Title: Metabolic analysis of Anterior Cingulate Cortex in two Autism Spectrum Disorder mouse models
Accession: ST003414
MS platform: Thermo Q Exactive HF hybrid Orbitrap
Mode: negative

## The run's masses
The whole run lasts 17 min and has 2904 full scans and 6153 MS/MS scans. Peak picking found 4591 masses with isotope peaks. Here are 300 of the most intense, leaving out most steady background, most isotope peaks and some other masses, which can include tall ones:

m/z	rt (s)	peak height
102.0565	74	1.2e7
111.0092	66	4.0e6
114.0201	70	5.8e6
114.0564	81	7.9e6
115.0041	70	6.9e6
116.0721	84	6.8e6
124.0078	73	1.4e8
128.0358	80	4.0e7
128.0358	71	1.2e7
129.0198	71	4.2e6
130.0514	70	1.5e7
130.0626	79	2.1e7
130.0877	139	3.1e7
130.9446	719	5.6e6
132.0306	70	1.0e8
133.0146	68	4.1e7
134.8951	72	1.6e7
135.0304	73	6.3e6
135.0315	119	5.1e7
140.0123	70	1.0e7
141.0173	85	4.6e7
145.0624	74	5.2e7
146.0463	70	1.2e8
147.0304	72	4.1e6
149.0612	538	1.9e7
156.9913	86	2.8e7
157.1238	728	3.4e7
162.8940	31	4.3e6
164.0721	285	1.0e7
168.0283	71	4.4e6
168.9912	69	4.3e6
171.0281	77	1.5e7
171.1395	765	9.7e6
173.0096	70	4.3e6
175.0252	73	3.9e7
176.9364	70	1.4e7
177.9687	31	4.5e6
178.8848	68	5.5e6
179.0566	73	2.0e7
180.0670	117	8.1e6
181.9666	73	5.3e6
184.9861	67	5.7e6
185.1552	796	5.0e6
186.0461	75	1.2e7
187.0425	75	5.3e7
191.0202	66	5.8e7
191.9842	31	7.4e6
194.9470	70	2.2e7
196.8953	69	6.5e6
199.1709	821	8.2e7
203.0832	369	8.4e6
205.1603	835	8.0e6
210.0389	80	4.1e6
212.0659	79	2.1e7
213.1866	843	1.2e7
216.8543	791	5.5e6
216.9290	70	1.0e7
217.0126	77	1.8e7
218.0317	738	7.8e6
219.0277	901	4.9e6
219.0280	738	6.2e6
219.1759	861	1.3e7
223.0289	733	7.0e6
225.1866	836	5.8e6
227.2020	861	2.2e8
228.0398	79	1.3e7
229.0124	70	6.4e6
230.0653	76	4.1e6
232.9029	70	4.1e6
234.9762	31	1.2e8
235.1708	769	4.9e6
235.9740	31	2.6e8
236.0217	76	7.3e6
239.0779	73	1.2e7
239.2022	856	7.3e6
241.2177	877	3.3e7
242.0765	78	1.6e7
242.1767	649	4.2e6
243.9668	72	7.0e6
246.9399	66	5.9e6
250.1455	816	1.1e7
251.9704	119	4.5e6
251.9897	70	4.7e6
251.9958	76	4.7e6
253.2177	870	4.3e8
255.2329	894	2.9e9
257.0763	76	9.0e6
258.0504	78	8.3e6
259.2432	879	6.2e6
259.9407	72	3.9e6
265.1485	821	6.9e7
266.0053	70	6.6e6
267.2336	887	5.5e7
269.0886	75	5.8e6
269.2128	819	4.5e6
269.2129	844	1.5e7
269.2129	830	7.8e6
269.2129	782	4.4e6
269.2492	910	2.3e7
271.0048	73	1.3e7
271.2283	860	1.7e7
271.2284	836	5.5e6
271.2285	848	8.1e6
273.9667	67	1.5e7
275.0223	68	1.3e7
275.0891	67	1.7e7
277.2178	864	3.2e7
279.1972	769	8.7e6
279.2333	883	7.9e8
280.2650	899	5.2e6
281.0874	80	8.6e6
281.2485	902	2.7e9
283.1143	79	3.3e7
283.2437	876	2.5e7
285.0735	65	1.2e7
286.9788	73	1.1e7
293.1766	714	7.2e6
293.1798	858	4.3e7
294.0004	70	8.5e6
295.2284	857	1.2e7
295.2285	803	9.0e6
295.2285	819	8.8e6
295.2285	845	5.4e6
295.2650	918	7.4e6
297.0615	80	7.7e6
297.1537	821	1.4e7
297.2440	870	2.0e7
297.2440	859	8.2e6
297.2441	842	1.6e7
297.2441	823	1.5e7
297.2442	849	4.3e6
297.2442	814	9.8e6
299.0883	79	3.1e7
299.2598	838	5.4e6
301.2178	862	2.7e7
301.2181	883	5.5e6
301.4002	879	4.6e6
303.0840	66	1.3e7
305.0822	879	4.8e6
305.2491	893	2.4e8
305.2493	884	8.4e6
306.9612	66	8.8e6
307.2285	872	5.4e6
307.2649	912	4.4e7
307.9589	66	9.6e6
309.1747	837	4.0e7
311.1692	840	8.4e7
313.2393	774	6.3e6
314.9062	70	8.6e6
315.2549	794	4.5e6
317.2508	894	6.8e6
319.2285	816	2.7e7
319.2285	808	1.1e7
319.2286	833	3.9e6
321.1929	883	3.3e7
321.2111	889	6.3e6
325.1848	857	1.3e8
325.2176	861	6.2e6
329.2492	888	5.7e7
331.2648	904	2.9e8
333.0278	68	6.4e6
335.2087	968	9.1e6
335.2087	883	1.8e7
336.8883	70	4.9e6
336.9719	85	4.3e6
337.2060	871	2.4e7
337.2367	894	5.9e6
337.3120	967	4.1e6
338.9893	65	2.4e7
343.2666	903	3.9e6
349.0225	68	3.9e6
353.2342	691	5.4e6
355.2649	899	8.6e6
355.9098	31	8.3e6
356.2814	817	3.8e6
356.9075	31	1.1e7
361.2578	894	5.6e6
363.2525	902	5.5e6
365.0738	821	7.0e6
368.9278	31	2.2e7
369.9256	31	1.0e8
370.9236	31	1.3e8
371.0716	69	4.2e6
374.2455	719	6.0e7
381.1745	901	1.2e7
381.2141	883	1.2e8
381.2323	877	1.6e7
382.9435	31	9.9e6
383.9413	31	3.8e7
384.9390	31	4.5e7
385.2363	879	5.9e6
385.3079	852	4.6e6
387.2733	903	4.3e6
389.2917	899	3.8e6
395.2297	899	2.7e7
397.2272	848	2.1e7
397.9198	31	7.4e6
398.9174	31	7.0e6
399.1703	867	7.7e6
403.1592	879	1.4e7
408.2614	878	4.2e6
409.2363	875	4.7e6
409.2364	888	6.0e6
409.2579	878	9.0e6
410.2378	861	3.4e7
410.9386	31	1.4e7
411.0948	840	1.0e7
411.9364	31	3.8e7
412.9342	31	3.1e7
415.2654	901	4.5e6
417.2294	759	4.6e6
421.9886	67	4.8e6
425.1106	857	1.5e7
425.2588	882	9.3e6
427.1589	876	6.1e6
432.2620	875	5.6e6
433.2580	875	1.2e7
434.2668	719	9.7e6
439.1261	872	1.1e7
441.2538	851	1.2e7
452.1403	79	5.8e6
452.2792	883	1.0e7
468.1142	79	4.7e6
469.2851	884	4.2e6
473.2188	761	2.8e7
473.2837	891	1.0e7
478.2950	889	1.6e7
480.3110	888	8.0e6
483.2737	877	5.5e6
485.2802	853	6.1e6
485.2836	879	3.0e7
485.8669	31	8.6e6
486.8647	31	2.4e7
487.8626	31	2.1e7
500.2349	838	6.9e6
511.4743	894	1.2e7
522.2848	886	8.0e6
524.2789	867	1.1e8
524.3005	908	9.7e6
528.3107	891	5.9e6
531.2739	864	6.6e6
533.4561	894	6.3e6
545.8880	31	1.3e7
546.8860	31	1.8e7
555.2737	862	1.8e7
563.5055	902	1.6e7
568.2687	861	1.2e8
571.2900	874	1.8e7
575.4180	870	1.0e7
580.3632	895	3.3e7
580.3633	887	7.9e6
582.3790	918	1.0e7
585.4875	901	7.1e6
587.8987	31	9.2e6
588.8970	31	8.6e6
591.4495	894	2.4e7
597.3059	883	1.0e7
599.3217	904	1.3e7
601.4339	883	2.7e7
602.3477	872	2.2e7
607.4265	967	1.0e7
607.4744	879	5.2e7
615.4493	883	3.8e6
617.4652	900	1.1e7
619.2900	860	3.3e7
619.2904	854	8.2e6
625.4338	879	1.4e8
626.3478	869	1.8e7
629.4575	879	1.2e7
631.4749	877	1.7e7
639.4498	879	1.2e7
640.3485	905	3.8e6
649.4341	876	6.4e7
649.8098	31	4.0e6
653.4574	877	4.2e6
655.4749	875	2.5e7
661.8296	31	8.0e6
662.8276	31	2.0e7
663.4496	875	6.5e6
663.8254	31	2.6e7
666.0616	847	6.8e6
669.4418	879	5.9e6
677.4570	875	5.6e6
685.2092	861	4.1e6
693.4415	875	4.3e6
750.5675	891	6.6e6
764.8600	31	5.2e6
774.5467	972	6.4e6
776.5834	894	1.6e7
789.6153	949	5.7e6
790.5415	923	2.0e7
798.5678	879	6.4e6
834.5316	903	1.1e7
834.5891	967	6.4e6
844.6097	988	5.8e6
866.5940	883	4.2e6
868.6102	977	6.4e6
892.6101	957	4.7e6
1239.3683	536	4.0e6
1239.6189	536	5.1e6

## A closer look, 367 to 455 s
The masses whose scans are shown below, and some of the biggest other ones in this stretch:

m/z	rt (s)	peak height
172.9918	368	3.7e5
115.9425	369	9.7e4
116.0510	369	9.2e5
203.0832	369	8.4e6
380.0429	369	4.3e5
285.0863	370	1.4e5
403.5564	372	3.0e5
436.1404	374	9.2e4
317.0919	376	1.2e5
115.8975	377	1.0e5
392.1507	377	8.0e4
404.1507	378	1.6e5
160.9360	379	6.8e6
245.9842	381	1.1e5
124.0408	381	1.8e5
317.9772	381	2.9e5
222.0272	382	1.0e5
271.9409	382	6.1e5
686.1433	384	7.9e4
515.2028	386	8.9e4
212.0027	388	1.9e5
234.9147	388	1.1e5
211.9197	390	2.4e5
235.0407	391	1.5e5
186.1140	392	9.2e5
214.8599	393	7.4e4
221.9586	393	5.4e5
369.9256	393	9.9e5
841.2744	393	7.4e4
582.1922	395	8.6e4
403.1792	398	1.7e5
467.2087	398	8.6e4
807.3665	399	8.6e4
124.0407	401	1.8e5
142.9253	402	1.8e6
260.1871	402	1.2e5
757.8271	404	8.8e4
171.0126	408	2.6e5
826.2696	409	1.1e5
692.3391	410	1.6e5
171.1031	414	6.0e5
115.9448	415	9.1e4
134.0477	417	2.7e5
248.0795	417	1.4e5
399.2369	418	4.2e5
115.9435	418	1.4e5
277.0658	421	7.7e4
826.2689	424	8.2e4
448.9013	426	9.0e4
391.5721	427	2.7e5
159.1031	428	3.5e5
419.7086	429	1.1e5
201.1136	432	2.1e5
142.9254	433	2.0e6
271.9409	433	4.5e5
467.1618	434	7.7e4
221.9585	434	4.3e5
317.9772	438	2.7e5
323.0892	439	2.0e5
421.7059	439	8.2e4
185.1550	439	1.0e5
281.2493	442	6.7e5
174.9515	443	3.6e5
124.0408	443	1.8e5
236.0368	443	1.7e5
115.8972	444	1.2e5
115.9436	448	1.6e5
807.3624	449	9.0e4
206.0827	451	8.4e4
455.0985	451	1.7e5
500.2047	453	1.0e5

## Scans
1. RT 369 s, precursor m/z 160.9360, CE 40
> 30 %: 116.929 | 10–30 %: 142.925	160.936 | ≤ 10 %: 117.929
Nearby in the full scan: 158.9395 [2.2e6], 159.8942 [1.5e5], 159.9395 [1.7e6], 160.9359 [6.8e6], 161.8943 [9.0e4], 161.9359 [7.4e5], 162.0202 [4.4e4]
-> Reads as inorganic or metal-containing ion.

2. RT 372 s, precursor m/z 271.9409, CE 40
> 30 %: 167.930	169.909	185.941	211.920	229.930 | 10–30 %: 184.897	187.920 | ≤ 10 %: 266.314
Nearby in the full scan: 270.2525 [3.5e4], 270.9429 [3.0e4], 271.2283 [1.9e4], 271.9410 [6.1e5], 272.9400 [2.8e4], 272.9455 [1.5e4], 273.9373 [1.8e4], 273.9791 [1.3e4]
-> Reads as inorganic or metal-containing ion.

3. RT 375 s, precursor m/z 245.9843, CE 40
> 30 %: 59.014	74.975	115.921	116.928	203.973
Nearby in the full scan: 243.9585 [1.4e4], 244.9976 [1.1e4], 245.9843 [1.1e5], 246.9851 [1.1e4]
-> Reads as inorganic or metal-containing ion.

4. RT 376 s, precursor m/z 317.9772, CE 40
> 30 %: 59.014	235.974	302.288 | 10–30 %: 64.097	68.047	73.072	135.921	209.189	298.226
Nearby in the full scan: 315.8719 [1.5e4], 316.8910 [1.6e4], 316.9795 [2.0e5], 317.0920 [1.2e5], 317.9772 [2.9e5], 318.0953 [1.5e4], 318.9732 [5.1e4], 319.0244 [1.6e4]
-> Reads as salt cluster ion (C6H11NO8PNaK-).

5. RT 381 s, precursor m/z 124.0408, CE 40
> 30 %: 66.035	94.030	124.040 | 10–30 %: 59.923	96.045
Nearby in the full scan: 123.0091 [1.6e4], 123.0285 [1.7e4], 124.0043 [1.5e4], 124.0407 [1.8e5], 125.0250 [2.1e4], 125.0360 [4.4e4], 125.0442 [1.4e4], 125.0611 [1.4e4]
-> Ion C6H6NO2-, likely [M-H]- of C6H7NO2; structure open. Class: Organooxygen compounds.
Assigned peaks:
124.040 C6H6NO2- precursor
96.045 C5H6NO- (CO lost)
94.030 C5H4NO- (CH2O lost)
66.035 C4H4N- (C2H2O2 lost)
Possible structures for C6H7NO2 [M-H]- (probability):
5-(hydroxymethyl)-1H-pyrrole-2-carbaldehyde, O=Cc1ccc(CO)[nH]1 0.24
4-(hydroxymethyl)-1H-pyrrole-2-carbaldehyde, O=Cc1cc(CO)c[nH]1 0.13
3-(hydroxymethyl)-1H-pyrrole-2-carbaldehyde, O=Cc1[nH]ccc1CO 0.09
none of these 0.54

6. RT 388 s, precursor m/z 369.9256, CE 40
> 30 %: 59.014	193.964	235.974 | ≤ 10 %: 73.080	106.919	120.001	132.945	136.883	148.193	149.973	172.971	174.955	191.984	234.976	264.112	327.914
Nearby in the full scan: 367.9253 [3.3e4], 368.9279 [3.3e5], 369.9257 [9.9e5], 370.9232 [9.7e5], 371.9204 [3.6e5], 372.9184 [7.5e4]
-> Reads as inorganic or metal-containing ion.

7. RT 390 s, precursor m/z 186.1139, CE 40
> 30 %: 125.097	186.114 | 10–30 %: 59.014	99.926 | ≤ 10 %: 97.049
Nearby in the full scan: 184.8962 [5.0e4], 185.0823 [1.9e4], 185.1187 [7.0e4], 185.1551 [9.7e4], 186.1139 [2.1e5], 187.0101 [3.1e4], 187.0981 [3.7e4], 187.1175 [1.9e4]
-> Ion C9H16NO3-, likely [M-H]- of C9H17NO3; structure open.
Assigned peaks:
186.114 C9H16NO3- precursor
125.097 C8H13O- (CH3NO2 lost)
59.014 C2H3O2- (C7H13NO lost)

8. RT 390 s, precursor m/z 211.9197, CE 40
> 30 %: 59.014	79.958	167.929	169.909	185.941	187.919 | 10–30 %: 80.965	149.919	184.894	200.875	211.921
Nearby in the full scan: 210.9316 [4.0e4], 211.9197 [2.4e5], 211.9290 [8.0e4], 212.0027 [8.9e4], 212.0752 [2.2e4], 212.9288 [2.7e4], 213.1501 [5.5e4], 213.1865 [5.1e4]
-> Reads as inorganic or metal-containing ion.

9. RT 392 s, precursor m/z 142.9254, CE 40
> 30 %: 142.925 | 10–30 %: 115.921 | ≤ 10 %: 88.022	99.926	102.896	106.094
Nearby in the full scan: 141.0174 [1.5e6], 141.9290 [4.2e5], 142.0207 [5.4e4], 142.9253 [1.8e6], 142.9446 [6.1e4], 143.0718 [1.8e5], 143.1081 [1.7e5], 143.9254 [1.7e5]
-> Tentative composition C3BrN2-. This scan alone may not settle the call.

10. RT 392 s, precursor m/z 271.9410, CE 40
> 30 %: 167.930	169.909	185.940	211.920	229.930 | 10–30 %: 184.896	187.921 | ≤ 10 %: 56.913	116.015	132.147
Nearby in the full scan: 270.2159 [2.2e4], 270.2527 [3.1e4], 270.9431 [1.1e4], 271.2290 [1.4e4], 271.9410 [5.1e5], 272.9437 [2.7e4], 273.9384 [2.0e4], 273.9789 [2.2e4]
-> Reads as inorganic or metal-containing ion.

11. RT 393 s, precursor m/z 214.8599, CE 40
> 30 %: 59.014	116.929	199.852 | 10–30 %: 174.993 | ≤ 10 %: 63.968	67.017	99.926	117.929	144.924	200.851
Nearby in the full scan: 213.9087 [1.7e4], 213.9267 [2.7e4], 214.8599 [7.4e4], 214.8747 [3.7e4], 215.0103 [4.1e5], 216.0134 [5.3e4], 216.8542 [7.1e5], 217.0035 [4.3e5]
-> Reads as inorganic or metal-containing ion. The spectrum may be mixed.

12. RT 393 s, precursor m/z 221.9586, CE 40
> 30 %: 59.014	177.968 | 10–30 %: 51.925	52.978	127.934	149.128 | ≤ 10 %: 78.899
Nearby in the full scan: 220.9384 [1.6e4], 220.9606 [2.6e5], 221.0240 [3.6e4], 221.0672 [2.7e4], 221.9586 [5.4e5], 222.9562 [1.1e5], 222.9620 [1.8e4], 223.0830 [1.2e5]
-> Mass differences fit CO2 to 177.968. No confident formula. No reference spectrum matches.

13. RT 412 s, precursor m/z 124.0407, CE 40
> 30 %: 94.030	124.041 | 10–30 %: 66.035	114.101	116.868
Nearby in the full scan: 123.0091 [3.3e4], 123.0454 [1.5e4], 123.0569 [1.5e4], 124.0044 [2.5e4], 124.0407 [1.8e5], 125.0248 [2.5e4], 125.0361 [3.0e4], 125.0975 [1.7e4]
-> Ion C6H6NO2-, likely [M-H]- of C6H7NO2; structure open.
Assigned peaks:
124.041 C6H6NO2- precursor
94.030 C5H4NO- (CH2O lost)
66.035 C4H4N- (C2H2O2 lost)

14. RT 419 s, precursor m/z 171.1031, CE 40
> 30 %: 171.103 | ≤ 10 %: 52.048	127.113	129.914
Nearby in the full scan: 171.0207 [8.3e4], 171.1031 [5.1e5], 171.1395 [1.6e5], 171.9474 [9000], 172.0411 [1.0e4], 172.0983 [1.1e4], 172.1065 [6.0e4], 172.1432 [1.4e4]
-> Ion formula C9H15O3-; adduct and structure open.
Assigned peaks:
171.103 C9H15O3- precursor
127.113 C8H15O- (CO2 lost)

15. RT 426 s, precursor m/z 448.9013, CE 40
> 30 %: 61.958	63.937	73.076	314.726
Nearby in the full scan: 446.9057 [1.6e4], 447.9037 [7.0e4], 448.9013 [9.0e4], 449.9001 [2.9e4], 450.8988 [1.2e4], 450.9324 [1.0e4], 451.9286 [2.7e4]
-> Reads as inorganic or metal-containing ion.

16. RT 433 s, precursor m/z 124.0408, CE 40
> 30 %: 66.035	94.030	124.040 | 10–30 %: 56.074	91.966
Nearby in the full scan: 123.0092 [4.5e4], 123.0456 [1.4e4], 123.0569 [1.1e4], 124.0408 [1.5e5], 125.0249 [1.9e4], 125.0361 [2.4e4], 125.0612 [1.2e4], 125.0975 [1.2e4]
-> Ion C6H6NO2-, likely [M-H]- of C6H7NO2; structure open.
Assigned peaks:
124.040 C6H6NO2- precursor
94.030 C5H4NO- (CH2O lost)
66.035 C4H4N- (C2H2O2 lost)
Possible structures for C6H7NO2 [M-H]- (probability):
5-(hydroxymethyl)-1H-pyrrole-2-carbaldehyde, O=Cc1ccc(CO)[nH]1 0.12
3-Hydroxypyridine-2-methanol, OCc1ncccc1O 0.04
none of these 0.84

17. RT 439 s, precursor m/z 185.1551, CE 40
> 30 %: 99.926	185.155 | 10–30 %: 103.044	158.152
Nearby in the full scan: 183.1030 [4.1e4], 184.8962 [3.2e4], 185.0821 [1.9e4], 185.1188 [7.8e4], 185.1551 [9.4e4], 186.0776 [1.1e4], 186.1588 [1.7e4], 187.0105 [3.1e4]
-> Ion formula C11H21O2-; adduct and structure open. The spectrum may be mixed.

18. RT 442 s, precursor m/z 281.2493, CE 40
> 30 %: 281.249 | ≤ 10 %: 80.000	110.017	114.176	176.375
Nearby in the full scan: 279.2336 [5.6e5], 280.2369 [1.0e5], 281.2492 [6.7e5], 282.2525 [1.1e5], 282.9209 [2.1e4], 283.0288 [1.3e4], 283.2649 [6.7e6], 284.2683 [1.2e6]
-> Ion formula C18H33O2-; adduct and structure open. This scan alone may not settle the call.

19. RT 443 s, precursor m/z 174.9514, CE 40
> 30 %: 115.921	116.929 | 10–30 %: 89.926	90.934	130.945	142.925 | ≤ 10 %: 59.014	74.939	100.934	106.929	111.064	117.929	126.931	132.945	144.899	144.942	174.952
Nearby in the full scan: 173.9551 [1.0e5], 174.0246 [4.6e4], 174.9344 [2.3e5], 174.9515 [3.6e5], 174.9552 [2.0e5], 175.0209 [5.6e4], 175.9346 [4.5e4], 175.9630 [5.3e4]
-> Reads as inorganic or metal-containing ion. The spectrum may be mixed.

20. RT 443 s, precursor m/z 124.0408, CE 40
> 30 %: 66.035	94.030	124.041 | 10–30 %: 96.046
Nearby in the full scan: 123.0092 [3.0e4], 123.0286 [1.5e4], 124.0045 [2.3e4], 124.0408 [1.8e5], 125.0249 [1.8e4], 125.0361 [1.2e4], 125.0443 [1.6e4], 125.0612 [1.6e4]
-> Ion C6H6NO2-, likely [M-H]- of C6H7NO2; structure open. Class: Organooxygen compounds.
Assigned peaks:
124.041 C6H6NO2- precursor
96.046 C5H6NO- (CO lost)
94.030 C5H4NO- (CH2O lost)
66.035 C4H4N- (C2H2O2 lost)
Possible structures for C6H7NO2 [M-H]- (probability):
5-(hydroxymethyl)-1H-pyrrole-2-carbaldehyde, O=Cc1ccc(CO)[nH]1 0.24
4-(hydroxymethyl)-1H-pyrrole-2-carbaldehyde, O=Cc1cc(CO)c[nH]1 0.13
3-(hydroxymethyl)-1H-pyrrole-2-carbaldehyde, O=Cc1[nH]ccc1CO 0.09
none of these 0.54

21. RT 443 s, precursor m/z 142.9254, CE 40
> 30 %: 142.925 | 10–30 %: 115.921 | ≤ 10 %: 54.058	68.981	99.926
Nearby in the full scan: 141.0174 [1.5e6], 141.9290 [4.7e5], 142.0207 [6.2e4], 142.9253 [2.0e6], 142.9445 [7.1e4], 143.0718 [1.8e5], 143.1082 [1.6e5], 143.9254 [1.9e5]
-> Tentative composition C3BrN2-. This scan alone may not settle the call.

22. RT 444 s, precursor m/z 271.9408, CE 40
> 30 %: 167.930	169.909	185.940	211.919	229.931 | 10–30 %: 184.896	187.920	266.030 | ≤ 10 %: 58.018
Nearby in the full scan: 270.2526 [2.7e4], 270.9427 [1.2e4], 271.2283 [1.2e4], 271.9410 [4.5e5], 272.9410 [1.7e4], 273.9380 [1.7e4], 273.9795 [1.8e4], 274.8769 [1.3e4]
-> Reads as inorganic or metal-containing ion.

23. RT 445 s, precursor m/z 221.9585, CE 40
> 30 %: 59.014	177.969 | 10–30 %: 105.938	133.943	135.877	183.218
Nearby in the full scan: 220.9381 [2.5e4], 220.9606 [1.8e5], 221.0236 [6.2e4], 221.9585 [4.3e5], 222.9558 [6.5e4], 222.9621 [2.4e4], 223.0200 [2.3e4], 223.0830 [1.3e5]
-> Mass differences fit CO2 to 177.969. No confident formula. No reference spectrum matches.

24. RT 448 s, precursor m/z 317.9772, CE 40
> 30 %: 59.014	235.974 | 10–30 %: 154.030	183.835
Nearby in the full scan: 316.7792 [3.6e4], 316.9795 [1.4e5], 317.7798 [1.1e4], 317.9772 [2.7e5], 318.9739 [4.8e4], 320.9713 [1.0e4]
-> Reads as salt cluster ion (C6H11NO8PNaK-).

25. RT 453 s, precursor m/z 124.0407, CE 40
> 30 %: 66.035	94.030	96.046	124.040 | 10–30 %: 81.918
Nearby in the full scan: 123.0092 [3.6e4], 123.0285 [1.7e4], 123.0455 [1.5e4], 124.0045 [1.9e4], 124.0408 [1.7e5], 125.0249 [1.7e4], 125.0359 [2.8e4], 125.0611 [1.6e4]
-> Ion C6H6NO2-, likely [M-H]- of C6H7NO2; structure open. Class: Organooxygen compounds.
Assigned peaks:
124.040 C6H6NO2- precursor
96.046 C5H6NO- (CO lost)
94.030 C5H4NO- (CH2O lost)
66.035 C4H4N- (C2H2O2 lost)
Possible structures for C6H7NO2 [M-H]- (probability):
5-(hydroxymethyl)-1H-pyrrole-2-carbaldehyde, O=Cc1ccc(CO)[nH]1 0.24
4-(hydroxymethyl)-1H-pyrrole-2-carbaldehyde, O=Cc1cc(CO)c[nH]1 0.13
3-(hydroxymethyl)-1H-pyrrole-2-carbaldehyde, O=Cc1[nH]ccc1CO 0.09
none of these 0.54

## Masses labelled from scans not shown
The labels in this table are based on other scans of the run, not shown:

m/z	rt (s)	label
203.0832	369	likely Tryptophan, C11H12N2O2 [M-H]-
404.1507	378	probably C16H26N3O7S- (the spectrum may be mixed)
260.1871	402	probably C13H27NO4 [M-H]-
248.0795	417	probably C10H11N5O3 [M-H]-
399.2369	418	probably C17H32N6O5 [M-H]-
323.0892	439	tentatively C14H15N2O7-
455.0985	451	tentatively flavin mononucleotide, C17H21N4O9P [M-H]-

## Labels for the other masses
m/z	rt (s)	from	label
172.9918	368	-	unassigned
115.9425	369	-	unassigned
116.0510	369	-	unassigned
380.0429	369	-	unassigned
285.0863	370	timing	probably [M-H+CH3COONa]- of the molecule that gives 203.0832 (likely Tryptophan)
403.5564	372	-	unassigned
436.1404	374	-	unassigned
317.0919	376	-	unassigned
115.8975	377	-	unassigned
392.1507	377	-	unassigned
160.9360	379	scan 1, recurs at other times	probably an inorganic or metal-containing ion (perhaps background, or a peak's tail)
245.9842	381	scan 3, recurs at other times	probably an inorganic or metal-containing ion (perhaps background, or a peak's tail)
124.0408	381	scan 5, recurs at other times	probably C6H7NO2 [M-H]- (perhaps background, or a peak's tail)
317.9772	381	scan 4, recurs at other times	probably a salt cluster ion (perhaps background, or a peak's tail)
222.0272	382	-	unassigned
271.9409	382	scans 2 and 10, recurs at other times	probably an inorganic or metal-containing ion (perhaps background, or a peak's tail)
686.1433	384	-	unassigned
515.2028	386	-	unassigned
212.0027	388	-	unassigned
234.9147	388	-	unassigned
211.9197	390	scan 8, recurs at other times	probably an inorganic or metal-containing ion (perhaps background, or a peak's tail)
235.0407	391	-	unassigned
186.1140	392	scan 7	probably C9H17NO3 [M-H]-
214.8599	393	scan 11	probably an inorganic or metal-containing ion
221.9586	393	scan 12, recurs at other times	unassigned (perhaps background, or a peak's tail)
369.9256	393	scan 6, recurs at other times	probably an inorganic or metal-containing ion (perhaps background, or a peak's tail)
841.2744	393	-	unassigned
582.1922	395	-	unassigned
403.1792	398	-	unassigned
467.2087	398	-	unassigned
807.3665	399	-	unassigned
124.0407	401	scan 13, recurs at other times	probably C6H7NO2 [M-H]- (perhaps background, or a peak's tail)
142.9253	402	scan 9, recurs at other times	tentatively C3BrN2- (perhaps background, or a peak's tail)
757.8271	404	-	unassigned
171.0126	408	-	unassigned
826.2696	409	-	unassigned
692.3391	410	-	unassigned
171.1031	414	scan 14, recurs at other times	C9H15O3- (perhaps background, or a peak's tail)
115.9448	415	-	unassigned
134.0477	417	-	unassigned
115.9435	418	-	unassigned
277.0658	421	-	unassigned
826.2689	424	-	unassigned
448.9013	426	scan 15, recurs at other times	probably an inorganic or metal-containing ion (perhaps background, or a peak's tail)
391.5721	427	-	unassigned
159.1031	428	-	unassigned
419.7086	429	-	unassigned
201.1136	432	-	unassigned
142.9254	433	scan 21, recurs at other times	tentatively C3BrN2- (perhaps background, or a peak's tail)
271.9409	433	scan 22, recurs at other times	probably an inorganic or metal-containing ion (perhaps background, or a peak's tail)
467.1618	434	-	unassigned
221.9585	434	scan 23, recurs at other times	unassigned (perhaps background, or a peak's tail)
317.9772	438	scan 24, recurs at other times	probably a salt cluster ion (perhaps background, or a peak's tail)
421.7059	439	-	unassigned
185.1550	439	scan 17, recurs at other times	probably C11H21O2- (the spectrum may be mixed) (perhaps background, or a peak's tail)
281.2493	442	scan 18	probably C18H33O2-
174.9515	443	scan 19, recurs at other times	probably an inorganic or metal-containing ion (perhaps background, or a peak's tail)
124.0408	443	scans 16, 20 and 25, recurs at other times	probably C6H7NO2 [M-H]- (perhaps background, or a peak's tail)
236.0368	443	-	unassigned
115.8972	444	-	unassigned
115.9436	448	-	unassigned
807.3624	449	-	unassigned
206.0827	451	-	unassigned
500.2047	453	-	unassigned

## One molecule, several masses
- At 369 s, 2 masses probably come from one molecule, likely Tryptophan (C11H12N2O2): 203.0832 [M-H]- and 285.0863 [M-H+CH3COONa]-.